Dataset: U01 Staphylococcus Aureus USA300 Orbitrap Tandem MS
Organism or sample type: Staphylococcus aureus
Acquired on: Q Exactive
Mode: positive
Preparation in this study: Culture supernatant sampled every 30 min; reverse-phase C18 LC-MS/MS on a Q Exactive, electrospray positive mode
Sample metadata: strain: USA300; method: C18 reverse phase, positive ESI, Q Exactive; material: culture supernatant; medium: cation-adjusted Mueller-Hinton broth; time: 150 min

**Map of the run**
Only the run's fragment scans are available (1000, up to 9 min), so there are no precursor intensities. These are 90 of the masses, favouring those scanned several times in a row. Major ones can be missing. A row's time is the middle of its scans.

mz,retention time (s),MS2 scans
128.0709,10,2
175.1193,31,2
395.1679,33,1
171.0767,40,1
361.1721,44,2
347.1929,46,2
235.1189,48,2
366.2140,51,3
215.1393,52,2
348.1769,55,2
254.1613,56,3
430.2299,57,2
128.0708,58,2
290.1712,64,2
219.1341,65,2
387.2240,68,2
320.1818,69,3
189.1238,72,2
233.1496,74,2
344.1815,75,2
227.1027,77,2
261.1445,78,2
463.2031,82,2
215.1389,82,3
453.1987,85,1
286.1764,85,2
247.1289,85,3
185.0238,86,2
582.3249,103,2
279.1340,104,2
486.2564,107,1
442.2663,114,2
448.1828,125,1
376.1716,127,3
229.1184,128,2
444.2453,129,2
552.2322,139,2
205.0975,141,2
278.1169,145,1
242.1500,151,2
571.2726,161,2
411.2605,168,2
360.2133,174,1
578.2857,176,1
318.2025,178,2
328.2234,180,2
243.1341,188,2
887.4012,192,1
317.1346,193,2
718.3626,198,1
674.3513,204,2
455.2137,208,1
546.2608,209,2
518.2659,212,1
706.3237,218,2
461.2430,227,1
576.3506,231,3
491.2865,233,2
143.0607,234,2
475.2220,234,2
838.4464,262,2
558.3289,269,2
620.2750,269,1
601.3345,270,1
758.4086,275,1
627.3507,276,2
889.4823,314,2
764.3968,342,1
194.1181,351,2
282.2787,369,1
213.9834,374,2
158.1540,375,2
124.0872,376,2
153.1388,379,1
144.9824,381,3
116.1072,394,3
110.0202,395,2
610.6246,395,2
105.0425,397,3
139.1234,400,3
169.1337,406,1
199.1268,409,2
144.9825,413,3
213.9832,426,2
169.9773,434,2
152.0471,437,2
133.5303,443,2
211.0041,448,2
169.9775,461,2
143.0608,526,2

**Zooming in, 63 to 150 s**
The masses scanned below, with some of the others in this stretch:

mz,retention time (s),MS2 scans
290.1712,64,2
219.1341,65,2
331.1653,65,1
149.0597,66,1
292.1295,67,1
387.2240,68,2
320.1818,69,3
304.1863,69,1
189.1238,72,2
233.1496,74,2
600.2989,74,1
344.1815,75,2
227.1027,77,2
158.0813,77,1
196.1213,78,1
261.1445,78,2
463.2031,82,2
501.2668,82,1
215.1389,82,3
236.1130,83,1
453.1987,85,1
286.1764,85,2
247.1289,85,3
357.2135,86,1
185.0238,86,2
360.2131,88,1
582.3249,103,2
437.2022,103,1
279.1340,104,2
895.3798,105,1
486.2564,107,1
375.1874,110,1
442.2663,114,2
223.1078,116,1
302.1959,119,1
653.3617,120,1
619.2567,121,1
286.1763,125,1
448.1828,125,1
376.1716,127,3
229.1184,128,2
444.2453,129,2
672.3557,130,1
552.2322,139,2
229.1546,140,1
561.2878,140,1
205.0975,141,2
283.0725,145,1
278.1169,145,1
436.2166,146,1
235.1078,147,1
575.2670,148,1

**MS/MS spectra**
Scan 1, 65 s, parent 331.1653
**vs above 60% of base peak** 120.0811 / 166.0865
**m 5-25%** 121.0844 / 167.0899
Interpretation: Ion formula C18H23N2O4+; adduct and structure open. Confidence 1.00. Likely class: Carboxylic acids and derivatives.
Fragment ions:
- 120.0811 = C8H10N+
- 166.0865 = C9H12NO2+

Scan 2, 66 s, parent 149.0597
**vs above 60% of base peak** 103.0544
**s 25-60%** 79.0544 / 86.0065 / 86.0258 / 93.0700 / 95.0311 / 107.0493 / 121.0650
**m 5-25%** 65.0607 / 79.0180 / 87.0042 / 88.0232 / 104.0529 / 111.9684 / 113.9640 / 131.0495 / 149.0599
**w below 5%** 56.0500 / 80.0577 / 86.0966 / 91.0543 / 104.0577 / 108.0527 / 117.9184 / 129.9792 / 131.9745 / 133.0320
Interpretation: Likely formula C9H8O2 ([M+H]+, ion C9H9O2+). Confidence 0.92.
Fragment ions:
- 79.0180 = C5H3O+ loss of C4H6O
- 79.0544 = C6H7+ loss of C3H2O2
- 91.0543 = C7H7+ loss of C2H2O2
- 93.0700 = C7H9+ loss of C2O2
- 103.0544 = C8H7+ loss of CH2O2
- 107.0493 = C7H7O+ loss of C2H2O
- 121.0650 = C8H9O+ loss of CO
- 131.0495 = C9H7O+ loss of H2O
- 149.0599 = C9H9O2+ (precursor)

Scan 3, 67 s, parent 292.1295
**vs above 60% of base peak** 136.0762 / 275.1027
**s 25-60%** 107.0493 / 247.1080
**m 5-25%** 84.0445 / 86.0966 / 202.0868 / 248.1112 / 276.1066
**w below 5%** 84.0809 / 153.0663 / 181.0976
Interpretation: Ion formula C14H18N3O4+; adduct and structure open. Confidence 1.00. Likely class: Carboxylic acids and derivatives.
Possible structures for C14H17N3O4 [M+H]+ (probability):
- 0.12 NC(=O)CCC1NC(=O)C(Cc2ccc(O)cc2)NC1=O (in silico)
- 0.88 not listed
Fragment ions:
- 84.0445 = C4H6NO+
- 86.0966 = C5H12N+
- 107.0493 = C7H7O+
- 136.0762 = C8H10NO+
- 181.0976 = C9H13N2O2+
- 202.0868 = C12H12NO2+ loss of C2H6N2O2
- 247.1080 = C13H15N2O3+ loss of CH3NO
- 275.1027 = C14H15N2O4+ loss of NH3

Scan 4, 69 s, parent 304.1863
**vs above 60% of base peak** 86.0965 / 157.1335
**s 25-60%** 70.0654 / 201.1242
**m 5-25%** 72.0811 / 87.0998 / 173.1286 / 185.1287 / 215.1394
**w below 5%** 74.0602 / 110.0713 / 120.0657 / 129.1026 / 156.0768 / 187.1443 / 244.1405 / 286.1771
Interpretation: Likely formula C13H25N3O5 ([M+H]+, ion C13H26N3O5+). Confidence 0.96. Likely class: Polypeptides.
Fragment ions:
- 70.0654 = C4H8N+
- 72.0811 = C4H10N+
- 86.0965 = C5H12N+
- 129.1026 = C6H13N2O+
- 156.0768 = C6H10N3O2+
- 157.1335 = C8H17N2O+
- 173.1286 = C8H17N2O2+
- 185.1287 = C9H17N2O2+
- 187.1443 = C9H19N2O2+
- 201.1242 = C9H17N2O3+
- 215.1394 = C10H19N2O3+ loss of C3H7NO2
- 286.1771 = C13H24N3O4+ loss of H2O

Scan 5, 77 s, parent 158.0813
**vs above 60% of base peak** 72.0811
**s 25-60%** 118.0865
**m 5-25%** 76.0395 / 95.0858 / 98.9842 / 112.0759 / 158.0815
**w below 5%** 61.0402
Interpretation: Likely formula C7H11NO3 ([M+H]+, ion C7H12NO3+). Confidence 0.71. Likely class: Carboxylic acids and derivatives.
Fragment ions:
- 72.0811 = C4H10N+ loss of C3H2O3
- 76.0395 = C2H6NO2+ loss of C5H6O
- 112.0759 = C6H10NO+ loss of CH2O2
- 158.0815 = C7H12NO3+ (precursor)

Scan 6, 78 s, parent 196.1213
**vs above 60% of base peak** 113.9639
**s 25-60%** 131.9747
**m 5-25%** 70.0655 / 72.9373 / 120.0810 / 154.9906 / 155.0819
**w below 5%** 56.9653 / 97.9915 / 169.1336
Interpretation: Low-mass fragments fit 155.0819 C7H11N2O2+, 120.0810 C8H10N+. Formula: undetermined. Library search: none.

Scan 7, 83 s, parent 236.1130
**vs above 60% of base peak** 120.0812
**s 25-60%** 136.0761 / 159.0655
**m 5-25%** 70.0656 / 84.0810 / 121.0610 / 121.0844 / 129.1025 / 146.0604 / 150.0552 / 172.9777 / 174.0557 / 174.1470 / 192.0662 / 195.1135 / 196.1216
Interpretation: Tentative composition C9H18NO6+. Confidence 0.76.
Possible structures for C9H14O6 [M+NH4]+ (probability):
- 0.15 triacetin, CC(=O)OCC(COC(C)=O)OC(C)=O
- 0.85 not listed
Fragment ions:
- 70.0656 = C4H8N+
- 84.0810 = C5H10N+
- 120.0812 = C8H10N+
- 136.0761 = C8H10NO+
- 146.0604 = C9H8NO+
- 150.0552 = C8H8NO2+
- 159.0655 = C7H11O4+ loss of C2H7NO2

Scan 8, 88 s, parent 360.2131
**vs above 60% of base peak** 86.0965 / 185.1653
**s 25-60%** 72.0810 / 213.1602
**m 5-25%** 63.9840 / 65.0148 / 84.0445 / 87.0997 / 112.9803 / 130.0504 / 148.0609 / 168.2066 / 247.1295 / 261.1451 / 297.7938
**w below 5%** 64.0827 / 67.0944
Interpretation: Likely formula C16H29N3O6 ([M+H]+, ion C16H30N3O6+). Confidence 0.96. Likely class: Polypeptides.
Possible structures for C16H29N3O6 [M+H]+ (probability):
- 0.48 Ile-Val-Glu, CCC(C)C(N)C(=O)NC(C(=O)NC(CCC(=O)O)C(=O)O)C(C)C
- 0.06 Leu-Val-Glu, CC(C)CC(N)C(=O)NC(C(=O)NC(CCC(=O)O)C(=O)O)C(C)C
- 0.04 Val-Ile-Glu, CCC(C)C(NC(=O)C(N)C(C)C)C(=O)NC(CCC(=O)O)C(=O)O
- 0.42 not listed
Fragment ions:
- 72.0810 = C4H10N+
- 84.0445 = C4H6NO+
- 86.0965 = C5H12N+
- 130.0504 = C5H8NO3+
- 148.0609 = C5H10NO4+
- 185.1653 = C10H21N2O+
- 213.1602 = C11H21N2O2+
- 247.1295 = C10H19N2O5+
- 261.1451 = C11H21N2O5+ loss of C5H9NO

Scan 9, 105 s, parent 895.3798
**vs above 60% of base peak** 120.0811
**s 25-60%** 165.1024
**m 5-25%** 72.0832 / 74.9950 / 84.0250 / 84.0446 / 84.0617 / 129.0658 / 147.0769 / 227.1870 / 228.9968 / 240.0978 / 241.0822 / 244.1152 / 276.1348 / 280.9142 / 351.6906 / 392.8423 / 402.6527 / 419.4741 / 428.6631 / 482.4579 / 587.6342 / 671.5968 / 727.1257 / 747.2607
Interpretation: Likely formula C20H28N4O7 ([2M+Na]+, ion C40H56N8NaO14+). Confidence 0.91. Likely class: Polypeptides. This ion alone may not settle the call.
Fragment ions:
- 74.9950 = C2N2Na+
- 84.0446 = C4H6NO+
- 120.0811 = C8H10N+
- 129.0658 = C5H9N2O2+
- 147.0769 = C5H11N2O3+
- 165.1024 = C9H13N2O+
- 227.1870 = C11H23N4O+
- 276.1348 = C14H18N3O3+

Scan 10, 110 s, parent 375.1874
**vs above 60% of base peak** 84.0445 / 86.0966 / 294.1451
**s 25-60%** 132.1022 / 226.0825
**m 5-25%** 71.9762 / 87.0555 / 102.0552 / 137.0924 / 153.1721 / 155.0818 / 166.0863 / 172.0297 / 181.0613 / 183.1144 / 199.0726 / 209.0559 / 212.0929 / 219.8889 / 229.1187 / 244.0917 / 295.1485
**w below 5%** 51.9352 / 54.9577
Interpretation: Likely formula C15H26N4O7 ([M+H]+, ion C15H27N4O7+). Confidence 0.98. Likely class: Polypeptides.
Fragment ions:
- 84.0445 = C4H6NO+
- 86.0966 = C5H12N+
- 87.0555 = C3H7N2O+
- 102.0552 = C4H8NO2+
- 132.1022 = C6H14NO2+
- 137.0924 = C4H13N2O3+
- 155.0818 = C7H11N2O2+
- 166.0863 = C9H12NO2+
- 181.0613 = C8H9N2O3+
- 199.0726 = C8H11N2O4+
- 212.0929 = C10H14NO4+
- 226.0825 = C9H12N3O4+
- 229.1187 = C10H17N2O4+
- 294.1451 = C14H20N3O4+

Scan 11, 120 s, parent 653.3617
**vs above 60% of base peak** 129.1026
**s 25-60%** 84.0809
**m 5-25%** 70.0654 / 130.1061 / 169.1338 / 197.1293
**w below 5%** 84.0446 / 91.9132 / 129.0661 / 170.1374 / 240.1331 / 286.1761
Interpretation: Ion formula C29H49N8O9+; adduct and structure open. Confidence 0.99. Likely class: Polypeptides.
Fragment ions:
- 70.0654 = C4H8N+
- 84.0809 = C5H10N+
- 129.0661 = C5H9N2O2+
- 129.1026 = C6H13N2O+
- 169.1338 = C9H17N2O+
- 197.1293 = C10H17N2O2+

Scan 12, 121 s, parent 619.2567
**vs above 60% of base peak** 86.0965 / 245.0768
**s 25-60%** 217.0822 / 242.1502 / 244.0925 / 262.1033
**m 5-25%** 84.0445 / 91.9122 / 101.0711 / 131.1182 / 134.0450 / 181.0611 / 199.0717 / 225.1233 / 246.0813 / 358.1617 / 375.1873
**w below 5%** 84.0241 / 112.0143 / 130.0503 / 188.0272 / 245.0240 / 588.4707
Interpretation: Likely formula C24H38N6O13 ([M+H]+, ion C24H39N6O13+). Confidence 0.99. Likely class: Carboxylic acids and derivatives.
Possible structures for C24H38N6O13 [M+H]+ (probability):
- 0.16 CC(C)CC(NC(=O)C(CCC(=O)O)NC(=O)C(N)CC(=O)O)C(=O)NC(CCC(N)=O)C(=O)NC(CC(=O)O)C(=O)O (in silico)
- 0.84 not listed
Fragment ions:
- 84.0445 = C4H6NO+
- 86.0965 = C5H12N+
- 101.0711 = C4H9N2O+
- 131.1182 = C6H15N2O+
- 134.0450 = C4H8NO4+
- 181.0611 = C8H9N2O3+
- 199.0717 = C8H11N2O4+
- 217.0822 = C8H13N2O5+
- 225.1233 = C11H17N2O3+
- 242.1502 = C11H20N3O3+
- 244.0925 = C9H14N3O5+
- 245.0768 = C9H13N2O6+
- 262.1033 = C9H16N3O6+
- 358.1617 = C15H24N3O7+

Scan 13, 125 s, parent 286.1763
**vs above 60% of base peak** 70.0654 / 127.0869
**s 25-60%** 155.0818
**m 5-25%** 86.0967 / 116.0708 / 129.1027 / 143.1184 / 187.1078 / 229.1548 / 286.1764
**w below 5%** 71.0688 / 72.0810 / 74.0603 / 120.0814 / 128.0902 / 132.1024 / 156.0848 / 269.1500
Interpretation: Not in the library, but it fragments like diprotin A (CCC(C)C(N)C(=O)N1CCCC1C(=O)NC(C(=O)O)C(C)CC) offset by -56.0626 = -C4H8. 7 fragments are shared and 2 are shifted. So [M+H]+ of C13H23N3O4. The formula is firmer than the structure.
Fragment ions:
- 70.0654 = C4H8N+
- 72.0810 = C4H10N+
- 86.0967 = C5H12N+
- 116.0708 = C5H10NO2+
- 127.0869 = C6H11N2O+
- 129.1027 = C6H13N2O+
- 132.1024 = C6H14NO2+
- 155.0818 = C7H11N2O2+
- 229.1548 = C11H21N2O3+ loss of C2H3NO
- 286.1764 = C13H24N3O4+ (precursor)

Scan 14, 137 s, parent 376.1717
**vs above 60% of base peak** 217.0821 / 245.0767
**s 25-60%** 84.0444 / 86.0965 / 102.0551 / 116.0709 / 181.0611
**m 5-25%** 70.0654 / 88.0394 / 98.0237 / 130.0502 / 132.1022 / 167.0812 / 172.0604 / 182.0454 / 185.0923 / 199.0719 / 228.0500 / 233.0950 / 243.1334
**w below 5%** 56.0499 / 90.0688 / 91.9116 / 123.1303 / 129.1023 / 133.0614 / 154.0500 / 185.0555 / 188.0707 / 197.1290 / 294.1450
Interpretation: Likely formula C15H25N3O8 ([M+H]+, ion C15H26N3O8+). Confidence 0.96. Likely class: Polypeptides.
Possible structures for C15H25N3O8 [M+H]+ (probability):
- 0.10 Asp-Glu-Leu, CC(C)CC(NC(=O)C(CCC(=O)O)NC(=O)C(N)CC(=O)O)C(=O)O
- 0.07 Asp-Glu-Ile, CCC(C)C(NC(=O)C(CCC(=O)O)NC(=O)C(N)CC(=O)O)C(=O)O
- 0.04 Glu-Asp-Ile, CCC(C)C(NC(=O)C(CC(=O)O)NC(=O)C(N)CCC(=O)O)C(=O)O
- 0.79 not listed
Fragment ions:
- 70.0654 = C4H8N+
- 84.0444 = C4H6NO+
- 86.0965 = C5H12N+
- 88.0394 = C3H6NO2+
- 98.0237 = C4H4NO2+
- 102.0551 = C4H8NO2+
- 116.0709 = C5H10NO2+
- 129.1023 = C6H13N2O+
- 130.0502 = C5H8NO3+
- 132.1022 = C6H14NO2+
- 154.0500 = C7H8NO3+
- 167.0812 = C8H11N2O2+
- 172.0604 = C7H10NO4+
- 181.0611 = C8H9N2O3+
- 182.0454 = C8H8NO4+
- 185.0555 = C7H9N2O4+
- 185.0923 = C8H13N2O3+
- 188.0707 = C11H10NO2+
- 197.1290 = C10H17N2O2+
- 199.0719 = C8H11N2O4+
- 217.0821 = C8H13N2O5+
- 228.0500 = C9H10NO6+
- 243.1334 = C11H19N2O4+
- 245.0767 = C9H13N2O6+
- 294.1450 = C14H20N3O4+

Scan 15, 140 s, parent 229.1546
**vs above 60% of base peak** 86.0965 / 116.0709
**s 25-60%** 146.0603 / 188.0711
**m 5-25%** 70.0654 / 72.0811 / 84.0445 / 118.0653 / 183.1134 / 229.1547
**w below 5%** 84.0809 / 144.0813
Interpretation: Ion formula C11H21N2O3+; adduct and structure open. Confidence 1.00. Likely class: Carboxylic acids and derivatives. May be an in-source fragment.
Fragment ions:
- 70.0654 = C4H8N+
- 72.0811 = C4H10N+
- 84.0445 = C4H6NO+
- 86.0965 = C5H12N+
- 116.0709 = C5H10NO2+
- 118.0653 = C8H8N+
- 183.1134 = C9H15N2O2+ loss of C2H6O
- 229.1547 = C11H21N2O3+ (precursor)

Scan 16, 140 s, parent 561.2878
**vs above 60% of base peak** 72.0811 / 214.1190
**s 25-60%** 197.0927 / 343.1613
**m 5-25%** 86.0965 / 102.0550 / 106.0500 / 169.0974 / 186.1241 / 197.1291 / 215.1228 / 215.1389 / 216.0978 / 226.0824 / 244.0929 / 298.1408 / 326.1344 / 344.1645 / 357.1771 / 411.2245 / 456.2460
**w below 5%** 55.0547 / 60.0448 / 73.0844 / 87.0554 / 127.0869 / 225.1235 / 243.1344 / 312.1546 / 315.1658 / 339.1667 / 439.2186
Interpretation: Likely formula C23H40N6O10 ([M+H]+, ion C23H41N6O10+). Confidence 0.95. Likely class: Carboxylic acids and derivatives.
Possible structures for C23H40N6O10 [M+H]+ (probability):
- 0.15 CCC(C)C(NC(=O)C(CCC(=O)O)NC(=O)C(CC(N)=O)NC(=O)C(N)C(C)C)C(=O)NC(CO)C(=O)O (in silico)
- 0.85 not listed
Fragment ions:
- 72.0811 = C4H10N+
- 86.0965 = C5H12N+
- 87.0554 = C3H7N2O+
- 102.0550 = C4H8NO2+
- 106.0500 = C3H8NO3+
- 169.0974 = C8H13N2O2+
- 186.1241 = C8H16N3O2+
- 197.0927 = C9H13N2O3+
- 197.1291 = C10H17N2O2+
- 214.1190 = C9H16N3O3+
- 215.1389 = C10H19N2O3+
- 216.0978 = C8H14N3O4+
- 225.1235 = C11H17N2O3+
- 226.0824 = C9H12N3O4+
- 243.1344 = C11H19N2O4+
- 244.0929 = C9H14N3O5+
- 298.1408 = C13H20N3O5+
- 326.1344 = C14H20N3O6+
- 456.2460 = C20H34N5O7+

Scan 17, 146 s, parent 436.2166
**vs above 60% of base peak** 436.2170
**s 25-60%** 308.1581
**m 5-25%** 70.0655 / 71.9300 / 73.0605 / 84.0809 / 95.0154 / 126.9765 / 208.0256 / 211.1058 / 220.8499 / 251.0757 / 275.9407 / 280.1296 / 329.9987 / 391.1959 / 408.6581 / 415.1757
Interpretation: Tentative composition C18H31N5NaO6+. Confidence 0.79.
Possible structures for C18H31N5O6 [M+Na]+ (probability):
- 0.07 CCC(C)C(NC(=O)C1CCCN1C(=O)C(CCC(N)=O)NC(C)=O)C(=O)NO
- 0.03 CC(=O)NCCCCC(NC(=O)C1CCCN1C(=O)C(N)CCC(N)=O)C(=O)O (in silico)
- 0.90 not listed
Fragment ions:
- 70.0655 = C4H8N+
- 84.0809 = C5H10N+
- 211.1058 = C8H16N2NaO3+
- 251.0757 = C8H12N4NaO4+
- 280.1296 = C13H18N3O4+
- 391.1959 = C17H28N4NaO5+ loss of CH3NO
- 436.2170 = C18H31N5NaO6+ (precursor)

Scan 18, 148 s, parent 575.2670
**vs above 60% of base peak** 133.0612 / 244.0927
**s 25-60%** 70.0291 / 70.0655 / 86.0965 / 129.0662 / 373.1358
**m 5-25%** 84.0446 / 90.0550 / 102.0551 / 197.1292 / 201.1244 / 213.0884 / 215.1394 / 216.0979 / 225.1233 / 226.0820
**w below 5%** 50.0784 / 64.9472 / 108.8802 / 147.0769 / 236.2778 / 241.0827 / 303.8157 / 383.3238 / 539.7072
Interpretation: Likely formula C23H38N6O11 ([M+H]+, ion C23H39N6O11+). Confidence 0.96.
Fragment ions:
- 70.0291 = C3H4NO+
- 70.0655 = C4H8N+
- 84.0446 = C4H6NO+
- 86.0965 = C5H12N+
- 90.0550 = C3H8NO2+
- 102.0551 = C4H8NO2+
- 129.0662 = C5H9N2O2+
- 133.0612 = C4H9N2O3+
- 147.0769 = C5H11N2O3+
- 197.1292 = C10H17N2O2+
- 201.1244 = C9H17N2O3+
- 215.1394 = C10H19N2O3+
- 216.0979 = C8H14N3O4+
- 225.1233 = C11H17N2O3+
- 226.0820 = C9H12N3O4+
- 244.0927 = C9H14N3O5+
- 373.1358 = C14H21N4O8+

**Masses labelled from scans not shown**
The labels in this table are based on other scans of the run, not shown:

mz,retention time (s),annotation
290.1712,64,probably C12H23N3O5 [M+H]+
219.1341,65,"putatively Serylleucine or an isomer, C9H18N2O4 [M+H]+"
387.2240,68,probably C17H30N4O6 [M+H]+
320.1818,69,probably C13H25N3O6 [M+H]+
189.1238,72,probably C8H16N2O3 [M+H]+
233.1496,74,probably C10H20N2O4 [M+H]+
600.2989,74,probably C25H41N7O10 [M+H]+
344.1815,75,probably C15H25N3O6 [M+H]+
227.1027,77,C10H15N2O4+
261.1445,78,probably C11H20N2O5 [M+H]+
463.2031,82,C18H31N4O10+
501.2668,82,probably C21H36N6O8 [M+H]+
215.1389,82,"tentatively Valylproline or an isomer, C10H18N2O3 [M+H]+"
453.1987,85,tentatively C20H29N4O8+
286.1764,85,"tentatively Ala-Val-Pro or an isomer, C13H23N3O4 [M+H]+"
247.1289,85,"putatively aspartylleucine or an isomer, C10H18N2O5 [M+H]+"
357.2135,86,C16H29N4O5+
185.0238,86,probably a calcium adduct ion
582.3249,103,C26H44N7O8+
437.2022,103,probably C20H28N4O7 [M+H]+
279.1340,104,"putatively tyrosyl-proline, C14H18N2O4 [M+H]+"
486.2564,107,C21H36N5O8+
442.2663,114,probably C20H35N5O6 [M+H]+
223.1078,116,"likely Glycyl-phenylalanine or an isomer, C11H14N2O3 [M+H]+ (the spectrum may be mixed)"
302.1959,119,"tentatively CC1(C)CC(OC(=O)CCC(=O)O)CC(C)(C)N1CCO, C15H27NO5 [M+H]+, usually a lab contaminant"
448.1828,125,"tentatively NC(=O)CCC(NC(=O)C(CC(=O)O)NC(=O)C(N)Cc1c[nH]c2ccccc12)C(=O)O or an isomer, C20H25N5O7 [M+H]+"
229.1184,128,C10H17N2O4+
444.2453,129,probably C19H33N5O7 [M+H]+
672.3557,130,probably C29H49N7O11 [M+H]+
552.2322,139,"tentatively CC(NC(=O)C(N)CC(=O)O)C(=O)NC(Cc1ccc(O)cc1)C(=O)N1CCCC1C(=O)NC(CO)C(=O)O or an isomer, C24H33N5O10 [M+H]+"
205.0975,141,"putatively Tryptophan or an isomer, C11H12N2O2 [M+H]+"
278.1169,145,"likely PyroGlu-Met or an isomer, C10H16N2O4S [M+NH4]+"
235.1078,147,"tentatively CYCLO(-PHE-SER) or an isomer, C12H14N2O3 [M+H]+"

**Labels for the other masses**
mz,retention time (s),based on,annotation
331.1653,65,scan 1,C18H23N2O4+
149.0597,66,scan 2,probably C9H8O2 [M+H]+
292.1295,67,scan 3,C14H18N3O4+
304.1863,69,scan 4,probably C13H25N3O5 [M+H]+
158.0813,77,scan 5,probably C7H11NO3 [M+H]+
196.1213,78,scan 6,unknown
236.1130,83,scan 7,tentatively C9H18NO6+
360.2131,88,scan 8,probably C16H29N3O6 [M+H]+
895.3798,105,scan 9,probably C20H28N4O7 [2M+Na]+
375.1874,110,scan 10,probably C15H26N4O7 [M+H]+
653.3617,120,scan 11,C29H49N8O9+
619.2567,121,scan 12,probably C24H38N6O13 [M+H]+
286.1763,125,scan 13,probably C13H23N3O4 [M+H]+
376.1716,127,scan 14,probably C15H25N3O8 [M+H]+
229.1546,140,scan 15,C11H21N2O3+
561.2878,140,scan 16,probably C23H40N6O10 [M+H]+
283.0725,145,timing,probably [M+Na]+ of the molecule that gives 278.1169 (likely PyroGlu-Met or an isomer)
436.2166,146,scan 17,tentatively C18H31N5NaO6+
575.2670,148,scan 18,probably C23H38N6O11 [M+H]+

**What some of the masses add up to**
- At 145 s, 2 masses probably come from one molecule, likely PyroGlu-Met or an isomer (C10H16N2O4S): 278.1169 [M+NH4]+ and 283.0725 [M+Na]+.